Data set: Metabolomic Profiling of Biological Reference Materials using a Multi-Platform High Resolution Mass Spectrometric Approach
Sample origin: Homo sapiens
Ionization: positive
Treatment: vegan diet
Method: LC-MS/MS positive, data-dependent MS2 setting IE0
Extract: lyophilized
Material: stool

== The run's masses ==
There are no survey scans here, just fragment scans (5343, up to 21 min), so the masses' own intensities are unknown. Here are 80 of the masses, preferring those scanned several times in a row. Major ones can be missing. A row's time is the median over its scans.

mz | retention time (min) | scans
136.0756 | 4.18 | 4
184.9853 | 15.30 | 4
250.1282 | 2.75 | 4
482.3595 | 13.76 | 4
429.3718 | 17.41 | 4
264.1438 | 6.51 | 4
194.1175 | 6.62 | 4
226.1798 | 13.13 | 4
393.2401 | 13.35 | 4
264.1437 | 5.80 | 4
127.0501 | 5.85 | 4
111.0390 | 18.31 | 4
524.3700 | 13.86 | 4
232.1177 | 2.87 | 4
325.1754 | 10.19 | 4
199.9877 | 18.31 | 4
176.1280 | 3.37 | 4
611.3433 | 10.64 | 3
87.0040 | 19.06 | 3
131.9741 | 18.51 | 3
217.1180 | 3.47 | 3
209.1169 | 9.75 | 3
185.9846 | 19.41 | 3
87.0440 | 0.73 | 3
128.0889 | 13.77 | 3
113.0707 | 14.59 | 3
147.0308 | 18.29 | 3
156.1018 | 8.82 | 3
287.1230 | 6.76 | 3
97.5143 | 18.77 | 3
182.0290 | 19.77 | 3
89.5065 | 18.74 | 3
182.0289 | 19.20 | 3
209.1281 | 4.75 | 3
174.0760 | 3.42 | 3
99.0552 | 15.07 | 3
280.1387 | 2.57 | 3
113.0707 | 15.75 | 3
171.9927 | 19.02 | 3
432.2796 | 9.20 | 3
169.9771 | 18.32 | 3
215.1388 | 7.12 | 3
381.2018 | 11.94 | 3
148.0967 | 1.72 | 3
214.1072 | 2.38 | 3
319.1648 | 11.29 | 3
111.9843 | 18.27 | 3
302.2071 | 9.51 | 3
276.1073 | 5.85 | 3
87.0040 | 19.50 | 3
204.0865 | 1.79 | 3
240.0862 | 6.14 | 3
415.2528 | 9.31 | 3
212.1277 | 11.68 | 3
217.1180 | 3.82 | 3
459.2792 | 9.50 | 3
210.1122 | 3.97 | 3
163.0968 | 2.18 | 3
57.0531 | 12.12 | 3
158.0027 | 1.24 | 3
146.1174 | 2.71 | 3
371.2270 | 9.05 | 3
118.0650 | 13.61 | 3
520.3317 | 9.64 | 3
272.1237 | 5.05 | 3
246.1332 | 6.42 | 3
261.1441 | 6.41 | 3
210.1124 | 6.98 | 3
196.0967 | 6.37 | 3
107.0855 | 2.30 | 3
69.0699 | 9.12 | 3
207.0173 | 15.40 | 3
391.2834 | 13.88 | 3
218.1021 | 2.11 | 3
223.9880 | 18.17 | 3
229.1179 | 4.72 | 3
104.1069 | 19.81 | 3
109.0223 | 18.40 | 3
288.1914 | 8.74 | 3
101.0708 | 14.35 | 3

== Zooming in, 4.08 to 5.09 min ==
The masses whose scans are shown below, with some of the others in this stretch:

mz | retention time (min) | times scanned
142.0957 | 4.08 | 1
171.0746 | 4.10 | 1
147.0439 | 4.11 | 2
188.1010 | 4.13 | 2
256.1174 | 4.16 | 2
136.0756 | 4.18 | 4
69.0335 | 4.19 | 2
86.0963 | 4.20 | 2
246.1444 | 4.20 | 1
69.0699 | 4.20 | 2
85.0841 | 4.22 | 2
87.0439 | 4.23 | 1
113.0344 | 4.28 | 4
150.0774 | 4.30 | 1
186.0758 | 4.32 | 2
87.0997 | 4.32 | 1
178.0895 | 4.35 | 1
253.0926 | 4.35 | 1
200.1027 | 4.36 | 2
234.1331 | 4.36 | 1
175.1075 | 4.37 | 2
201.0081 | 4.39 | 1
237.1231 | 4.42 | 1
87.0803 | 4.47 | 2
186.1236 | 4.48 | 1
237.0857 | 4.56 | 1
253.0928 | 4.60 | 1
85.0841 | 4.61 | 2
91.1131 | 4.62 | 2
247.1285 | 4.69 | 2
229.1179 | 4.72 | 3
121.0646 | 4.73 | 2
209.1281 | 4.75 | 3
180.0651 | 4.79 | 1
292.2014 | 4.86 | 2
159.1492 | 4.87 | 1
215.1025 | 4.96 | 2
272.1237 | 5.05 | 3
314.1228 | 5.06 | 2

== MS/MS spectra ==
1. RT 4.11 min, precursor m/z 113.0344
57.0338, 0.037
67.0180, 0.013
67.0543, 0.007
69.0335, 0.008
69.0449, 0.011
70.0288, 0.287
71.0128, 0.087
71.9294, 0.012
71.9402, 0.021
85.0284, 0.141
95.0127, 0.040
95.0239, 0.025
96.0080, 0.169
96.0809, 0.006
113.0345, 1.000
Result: Composition C4H5N2O2+; not identified further.
Peaks:
113.0345 = C4H5N2O2+ precursor
96.0080 = C4H2NO2+ loss of NH3
95.0239 = C4H3N2O+ loss of H2O
71.0128 = C3H3O2+ loss of CH2N2
70.0288 = C3H4NO+ loss of HNCO
57.0338 = C3H5O+ loss of CN2O

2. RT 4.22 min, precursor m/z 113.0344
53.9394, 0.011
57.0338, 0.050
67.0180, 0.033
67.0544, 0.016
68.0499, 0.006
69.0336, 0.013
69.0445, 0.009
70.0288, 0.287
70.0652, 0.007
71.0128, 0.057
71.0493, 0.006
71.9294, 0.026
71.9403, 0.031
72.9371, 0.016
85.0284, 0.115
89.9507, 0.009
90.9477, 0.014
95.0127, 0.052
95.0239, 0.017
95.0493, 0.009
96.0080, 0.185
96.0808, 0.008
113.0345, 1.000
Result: C4H5N2O2+; most likely C4H4N2O2 as [M+H]+. No structure assigned.
Peaks:
113.0345 = C4H5N2O2+ precursor
96.0080 = C4H2NO2+ loss of NH3
95.0239 = C4H3N2O+ loss of H2O
71.0128 = C3H3O2+ loss of CH2N2
70.0288 = C3H4NO+ loss of HNCO
57.0338 = C3H5O+ loss of CN2O

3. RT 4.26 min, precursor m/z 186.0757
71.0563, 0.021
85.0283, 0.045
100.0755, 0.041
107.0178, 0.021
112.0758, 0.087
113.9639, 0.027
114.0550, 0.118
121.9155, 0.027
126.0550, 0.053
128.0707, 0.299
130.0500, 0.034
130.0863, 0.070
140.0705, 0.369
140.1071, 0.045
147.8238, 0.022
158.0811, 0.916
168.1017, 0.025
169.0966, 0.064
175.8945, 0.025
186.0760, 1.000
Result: Composition C8H12NO4+; not identified further.
Peaks:
186.0760 = C8H12NO4+ precursor
158.0811 = C7H12NO3+ loss of CO
140.0705 = C7H10NO2+ loss of CH2O2
130.0863 = C6H12NO2+ loss of C2O2
128.0707 = C6H10NO2+ loss of C2H2O2
126.0550 = C6H8NO2+ loss of C2H4O2
114.0550 = C5H8NO2+ loss of C3H4O2
112.0758 = C6H10NO+ loss of C2H2O3
100.0755 = C5H10NO+ loss of C3H2O3
85.0283 = C4H5O2+ loss of C4H7NO2

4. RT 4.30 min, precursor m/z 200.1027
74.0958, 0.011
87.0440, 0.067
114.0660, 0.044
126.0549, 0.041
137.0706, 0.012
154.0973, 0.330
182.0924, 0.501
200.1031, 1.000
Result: C8H14N3O3+; most likely C8H13N3O3 as [M+H]+. No structure assigned. Class: Carboxylic acids and derivatives.
Ranked candidates for C8H13N3O3 [M+H]+:
4-(2-imino-3-methyl-5-oxoimidazolidin-1-yl)butanoic acid, CN1CC(=O)N(CCCC(=O)O)C1=N, p=0.20
CN1CC(=O)NC1=NCCCC(=O)O (in silico), p=0.03
other, p=0.77
Peaks:
200.1031 = C8H14N3O3+ precursor
182.0924 = C8H12N3O2+ loss of H2O
154.0973 = C7H12N3O+ loss of CH2O2
126.0549 = C6H8NO2+ loss of C2H6N2O
114.0660 = C4H8N3O+ loss of C4H6O2
87.0440 = C4H7O2+ loss of C4H7N3O

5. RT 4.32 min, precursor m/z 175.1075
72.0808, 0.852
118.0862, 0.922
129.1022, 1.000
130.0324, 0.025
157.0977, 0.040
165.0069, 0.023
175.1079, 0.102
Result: [M+H]+, C7H14N2O3, N(=C(O)CN)C(C(=O)O)C(C)C, Gly-Val [level 2] The spectrum does not separate it from CC(CC(N)=O)NC(C)C(=O)O. Belongs to Organic acids and derivatives / Carboxylic acids and derivatives.
Peaks:
175.1079 = C7H15N2O3+ precursor
157.0977 = C7H13N2O2+ loss of H2O
129.1022 = C6H13N2O+ loss of CH2O2
118.0862 = C5H12NO2+ loss of C2H3NO
72.0808 = C4H10N+ loss of C3H5NO3

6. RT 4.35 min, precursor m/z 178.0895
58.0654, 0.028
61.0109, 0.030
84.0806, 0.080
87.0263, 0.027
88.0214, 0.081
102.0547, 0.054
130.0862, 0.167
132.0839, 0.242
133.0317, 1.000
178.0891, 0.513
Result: C7H16NO2S+; most likely C7H15NO2S as [M+H]+. No structure assigned. Class: Carboxylic acids and derivatives.
Ranked candidates for C7H15NO2S [M+H]+:
2-(dimethylamino)-4-methylsulfanylbutanoic acid, CSCCC(C(=O)O)N(C)C, p=0.35
2-(ethylamino)-4-methylsulfanylbutanoic acid, CCNC(CCSC)C(=O)O, p=0.06
other, p=0.59
Peaks:
178.0891 = C7H16NO2S+ precursor
133.0317 = C5H9O2S+ loss of C2H7N
132.0839 = C6H14NS+ loss of CH2O2
130.0862 = C6H12NO2+ loss of CH4S
102.0547 = C4H8NO2+ loss of C3H8S
88.0214 = C3H6NS+ loss of C4H10O2
84.0806 = C5H10N+ loss of C2H6O2S

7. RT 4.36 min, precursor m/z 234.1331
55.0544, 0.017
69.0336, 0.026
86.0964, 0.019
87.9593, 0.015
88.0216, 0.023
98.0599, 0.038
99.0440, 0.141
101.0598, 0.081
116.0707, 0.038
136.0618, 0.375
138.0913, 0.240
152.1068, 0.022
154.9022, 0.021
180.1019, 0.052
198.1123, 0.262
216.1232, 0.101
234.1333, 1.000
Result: C10H20NO5+; most likely C10H19NO5 as [M+H]+. No structure assigned.
Peaks:
234.1333 = C10H20NO5+ precursor
216.1232 = C10H18NO4+ loss of H2O
198.1123 = C10H16NO3+ loss of 2 H2O
180.1019 = C10H14NO2+ loss of 3 H2O
152.1068 = C9H14NO+
138.0913 = C8H12NO+
116.0707 = C5H10NO2+ loss of C5H10O3
101.0598 = C5H9O2+ loss of C5H11NO3
99.0440 = C5H7O2+ loss of C5H13NO3
98.0599 = C5H8NO+ loss of C5H12O4
86.0964 = C5H12N+ loss of C5H8O5
69.0336 = C4H5O+ loss of C6H15NO4
55.0544 = C4H7+ loss of C6H13NO5

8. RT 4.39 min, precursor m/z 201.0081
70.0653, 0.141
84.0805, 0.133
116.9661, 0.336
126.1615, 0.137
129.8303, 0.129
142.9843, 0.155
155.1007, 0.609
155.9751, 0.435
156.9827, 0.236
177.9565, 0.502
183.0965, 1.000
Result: Likely inorganic or metal-containing ion. This scan alone may not settle the call.

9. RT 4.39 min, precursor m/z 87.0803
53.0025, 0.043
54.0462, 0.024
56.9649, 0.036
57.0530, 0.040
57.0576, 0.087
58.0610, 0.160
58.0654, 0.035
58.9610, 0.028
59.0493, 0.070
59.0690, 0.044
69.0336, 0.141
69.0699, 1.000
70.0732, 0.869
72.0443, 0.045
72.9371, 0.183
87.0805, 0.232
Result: C5H11O+; most likely C5H10O as [M+H]+. No structure assigned.

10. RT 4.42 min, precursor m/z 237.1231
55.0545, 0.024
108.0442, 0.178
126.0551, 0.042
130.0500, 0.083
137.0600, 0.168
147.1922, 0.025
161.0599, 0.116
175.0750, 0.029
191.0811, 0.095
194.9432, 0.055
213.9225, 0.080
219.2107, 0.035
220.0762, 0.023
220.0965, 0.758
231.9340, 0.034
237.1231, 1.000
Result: Composition C12H17N2O3+; not identified further.
Peaks:
237.1231 = C12H17N2O3+ precursor
220.0965 = C12H14NO3+ loss of NH3
191.0811 = C10H11N2O2+ loss of C2H6O
161.0599 = C10H9O2+ loss of C2H8N2O
137.0600 = C8H9O2+ loss of C4H8N2O
130.0500 = C5H8NO3+ loss of C7H9N
126.0551 = C6H8NO2+ loss of C6H9NO
108.0442 = C6H6NO+ loss of C6H11NO2

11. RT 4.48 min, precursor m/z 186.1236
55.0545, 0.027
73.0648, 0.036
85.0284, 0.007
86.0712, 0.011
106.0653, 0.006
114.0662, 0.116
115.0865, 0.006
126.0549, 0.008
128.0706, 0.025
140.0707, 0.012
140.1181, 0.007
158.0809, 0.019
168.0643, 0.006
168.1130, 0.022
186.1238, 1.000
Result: Composition C8H16N3O2+; not identified further.
Peaks:
186.1238 = C8H16N3O2+ precursor
168.1130 = C8H14N3O+ loss of H2O
140.1181 = C7H14N3+ loss of CH2O2
140.0707 = C7H10NO2+ loss of CH6N2
128.0706 = C6H10NO2+ loss of C2H6N2
126.0549 = C6H8NO2+ loss of C2H8N2
115.0865 = C5H11N2O+ loss of C3H5NO
114.0662 = C4H8N3O+ loss of C4H8O
106.0653 = C7H8N+
86.0712 = C3H8N3+ loss of C5H8O2
85.0284 = C4H5O2+ loss of C4H11N3
73.0648 = C4H9O+ loss of C4H7N3O
55.0545 = C4H7+ loss of C4H9N3O2

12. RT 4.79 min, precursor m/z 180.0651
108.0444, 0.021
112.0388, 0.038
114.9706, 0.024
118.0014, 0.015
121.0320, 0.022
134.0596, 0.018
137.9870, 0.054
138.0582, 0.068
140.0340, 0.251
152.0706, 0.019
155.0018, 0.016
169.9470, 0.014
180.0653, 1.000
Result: Ion formula probably C9H10NO3+. This ion alone may not settle the call.
Peaks:
180.0653 = C9H10NO3+ precursor
152.0706 = C8H10NO2+ loss of CO
140.0340 = C6H6NO3+ loss of C3H4
134.0596 = C8H8NO+ loss of CH2O2
112.0388 = C5H6NO2+ loss of C4H4O
108.0444 = C6H6NO+ loss of C3H4O2

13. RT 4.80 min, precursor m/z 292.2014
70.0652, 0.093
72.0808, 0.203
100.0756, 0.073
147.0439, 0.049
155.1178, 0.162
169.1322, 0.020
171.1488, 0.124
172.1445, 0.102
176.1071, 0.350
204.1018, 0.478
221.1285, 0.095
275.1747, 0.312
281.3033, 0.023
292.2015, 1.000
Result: C16H26N3O2+; most likely C16H25N3O2 as [M+H]+. No structure assigned.
Ranked candidates for C16H25N3O2 [M+H]+:
OC1=NCCCNCCCCNC(c2ccc(O)cc2)C1 (in silico), p=0.19
other, p=0.81
Peaks:
292.2015 = C16H26N3O2+ precursor
275.1747 = C16H23N2O2+ loss of NH3
221.1285 = C12H17N2O2+ loss of C4H9N
204.1018 = C12H14NO2+ loss of C4H12N2
176.1071 = C11H14NO+ loss of C5H12N2O
172.1445 = C8H18N3O+ loss of C8H8O
171.1488 = C9H19N2O+ loss of C7H7NO
155.1178 = C8H15N2O+ loss of C8H11NO
147.0439 = C9H7O2+ loss of C7H19N3
100.0756 = C5H10NO+ loss of C11H16N2O
72.0808 = C4H10N+
70.0652 = C4H8N+

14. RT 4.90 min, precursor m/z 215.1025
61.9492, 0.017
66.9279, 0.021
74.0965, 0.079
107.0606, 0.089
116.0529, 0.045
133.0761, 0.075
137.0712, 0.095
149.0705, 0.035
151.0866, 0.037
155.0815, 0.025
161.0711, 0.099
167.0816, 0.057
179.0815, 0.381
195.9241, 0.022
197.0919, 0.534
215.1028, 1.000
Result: C9H15N2O4+; most likely C9H14N2O4 as [M+H]+. No structure assigned. Class: Diazines.
Ranked candidates for C9H14N2O4 [M+H]+:
1-(5-methylpyrazin-2-yl)butane-1,2,3,4-tetrol, Cc1cnc(C(O)C(O)C(O)CO)cn1, p=0.08
1-(6-methylpyrazin-2-yl)butane-1,2,3,4-tetrol, Cc1cncc(C(O)C(O)C(O)CO)n1, p=0.07
OCc1nccnc1CC(O)C(O)CO (in silico), p=0.04
other, p=0.81
Peaks:
215.1028 = C9H15N2O4+ precursor
197.0919 = C9H13N2O3+ loss of H2O
179.0815 = C9H11N2O2+ loss of 2 H2O
167.0816 = C8H11N2O2+ loss of CH4O2
161.0711 = C9H9N2O+ loss of 3 H2O
155.0815 = C7H11N2O2+ loss of C2H4O2
151.0866 = C8H11N2O+ loss of CH2O2 + H2O
149.0705 = C8H9N2O+
137.0712 = C7H9N2O+ loss of C2H6O3
133.0761 = C8H9N2+
107.0606 = C6H7N2+ loss of C3H8O4
74.0965 = C4H12N+ loss of C5H3NO4

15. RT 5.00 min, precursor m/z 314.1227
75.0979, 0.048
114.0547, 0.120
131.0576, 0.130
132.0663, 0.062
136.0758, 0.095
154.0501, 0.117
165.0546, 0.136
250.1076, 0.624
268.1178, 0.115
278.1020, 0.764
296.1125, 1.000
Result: C14H20NO7+; most likely C14H19NO7 as [M+H]+. No structure assigned. Class: Carboxylic acids and derivatives.
Ranked candidates for C14H19NO7 [M+H]+:
O=C(O)C(Cc1ccc(O)cc1)NCC1(O)OCC(O)C1O (in silico), p=0.10
O=C(O)C(Cc1ccc(O)cc1)NCC(=O)C(O)C(O)CO (in silico), p=0.07
other, p=0.83
Peaks:
296.1125 = C14H18NO6+ loss of H2O
278.1020 = C14H16NO5+ loss of 2 H2O
268.1178 = C13H18NO5+ loss of CH2O2
250.1076 = C13H16NO4+ loss of CH2O2 + H2O
165.0546 = C9H9O3+ loss of C5H11NO4
154.0501 = C7H8NO3+ loss of C7H12O4
136.0758 = C8H10NO+ loss of C6H10O6
132.0663 = C5H10NO3+ loss of C9H10O4
114.0547 = C5H8NO2+

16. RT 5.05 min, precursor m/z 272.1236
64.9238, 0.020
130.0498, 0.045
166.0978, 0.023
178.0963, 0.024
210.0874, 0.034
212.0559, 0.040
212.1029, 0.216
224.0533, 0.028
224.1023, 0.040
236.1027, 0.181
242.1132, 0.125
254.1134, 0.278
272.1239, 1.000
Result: C11H18N3O5+; most likely C11H17N3O5 as [M+H]+. No structure assigned.
Ranked candidates for C11H17N3O5 [M+H]+:
CC1CC2C(O)N=C(N)NC23C(O)C(=O)OC1C3O, p=0.14
other, p=0.86
Peaks:
272.1239 = C11H18N3O5+ precursor
254.1134 = C11H16N3O4+ loss of H2O
242.1132 = C10H16N3O4+ loss of CH2O
236.1027 = C11H14N3O3+ loss of 2 H2O
224.1023 = C10H14N3O3+ loss of CH4O2
212.1029 = C9H14N3O3+ loss of C2H4O2
212.0559 = C9H10NO5+ loss of C2H8N2
210.0874 = C9H12N3O3+ loss of C2H6O2
166.0978 = C8H12N3O+ loss of C3H6O4
130.0498 = C5H8NO3+ loss of C6H10N2O2

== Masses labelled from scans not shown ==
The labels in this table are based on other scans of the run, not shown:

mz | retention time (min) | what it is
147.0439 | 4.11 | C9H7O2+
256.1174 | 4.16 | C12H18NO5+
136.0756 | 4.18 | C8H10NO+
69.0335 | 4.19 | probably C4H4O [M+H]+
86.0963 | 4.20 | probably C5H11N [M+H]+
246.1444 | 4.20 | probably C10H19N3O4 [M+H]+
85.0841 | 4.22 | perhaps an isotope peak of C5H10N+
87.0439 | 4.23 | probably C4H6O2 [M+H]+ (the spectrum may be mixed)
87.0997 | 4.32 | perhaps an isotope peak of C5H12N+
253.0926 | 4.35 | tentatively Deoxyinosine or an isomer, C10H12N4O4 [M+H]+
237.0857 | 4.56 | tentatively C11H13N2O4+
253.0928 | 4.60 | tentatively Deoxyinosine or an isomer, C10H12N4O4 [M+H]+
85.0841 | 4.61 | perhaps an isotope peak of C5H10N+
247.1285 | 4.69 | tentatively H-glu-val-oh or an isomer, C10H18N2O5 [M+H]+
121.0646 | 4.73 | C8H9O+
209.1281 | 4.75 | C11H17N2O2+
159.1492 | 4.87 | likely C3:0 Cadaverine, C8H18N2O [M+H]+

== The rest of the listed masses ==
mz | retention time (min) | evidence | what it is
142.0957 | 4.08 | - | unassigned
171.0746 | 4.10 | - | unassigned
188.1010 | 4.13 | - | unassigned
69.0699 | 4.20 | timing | probably [M+H-NH3]+ of the molecule that gives 86.0963 (C5H11N)
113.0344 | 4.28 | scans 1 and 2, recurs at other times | probably C4H4N2O2 [M+H]+ (perhaps background, or a peak's tail)
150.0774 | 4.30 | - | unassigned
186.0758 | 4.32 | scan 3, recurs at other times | C8H12NO4+ (perhaps background, or a peak's tail)
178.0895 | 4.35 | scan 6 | probably C7H15NO2S [M+H]+
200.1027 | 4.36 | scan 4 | probably C8H13N3O3 [M+H]+
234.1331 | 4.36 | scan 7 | probably C10H19NO5 [M+H]+
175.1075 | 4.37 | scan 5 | putatively Gly-Val or an isomer, C7H14N2O3 [M+H]+
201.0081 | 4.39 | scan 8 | probably an inorganic or metal-containing ion
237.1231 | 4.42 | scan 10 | C12H17N2O3+
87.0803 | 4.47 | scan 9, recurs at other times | probably C5H10O [M+H]+ (perhaps background, or a peak's tail)
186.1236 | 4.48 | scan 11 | C8H16N3O2+
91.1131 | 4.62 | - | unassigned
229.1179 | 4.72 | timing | probably [M+H-H2O]+ of the molecule that gives 247.1285 (tentatively H-glu-val-oh or an isomer)
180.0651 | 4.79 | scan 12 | tentatively C9H10NO3+
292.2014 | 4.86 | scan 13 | probably C16H25N3O2 [M+H]+
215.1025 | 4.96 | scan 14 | probably C9H14N2O4 [M+H]+
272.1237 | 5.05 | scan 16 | probably C11H17N3O5 [M+H]+
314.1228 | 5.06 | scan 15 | probably C14H19NO7 [M+H]+

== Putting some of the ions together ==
- At 4.20 min, 2 masses probably come from one molecule, C5H11N: 86.0963 [M+H]+ and 69.0699 [M+H-NH3]+.
- At 4.69 min, 2 masses probably come from one molecule, tentatively H-glu-val-oh or an isomer (C10H18N2O5): 247.1285 [M+H]+ and 229.1179 [M+H-H2O]+.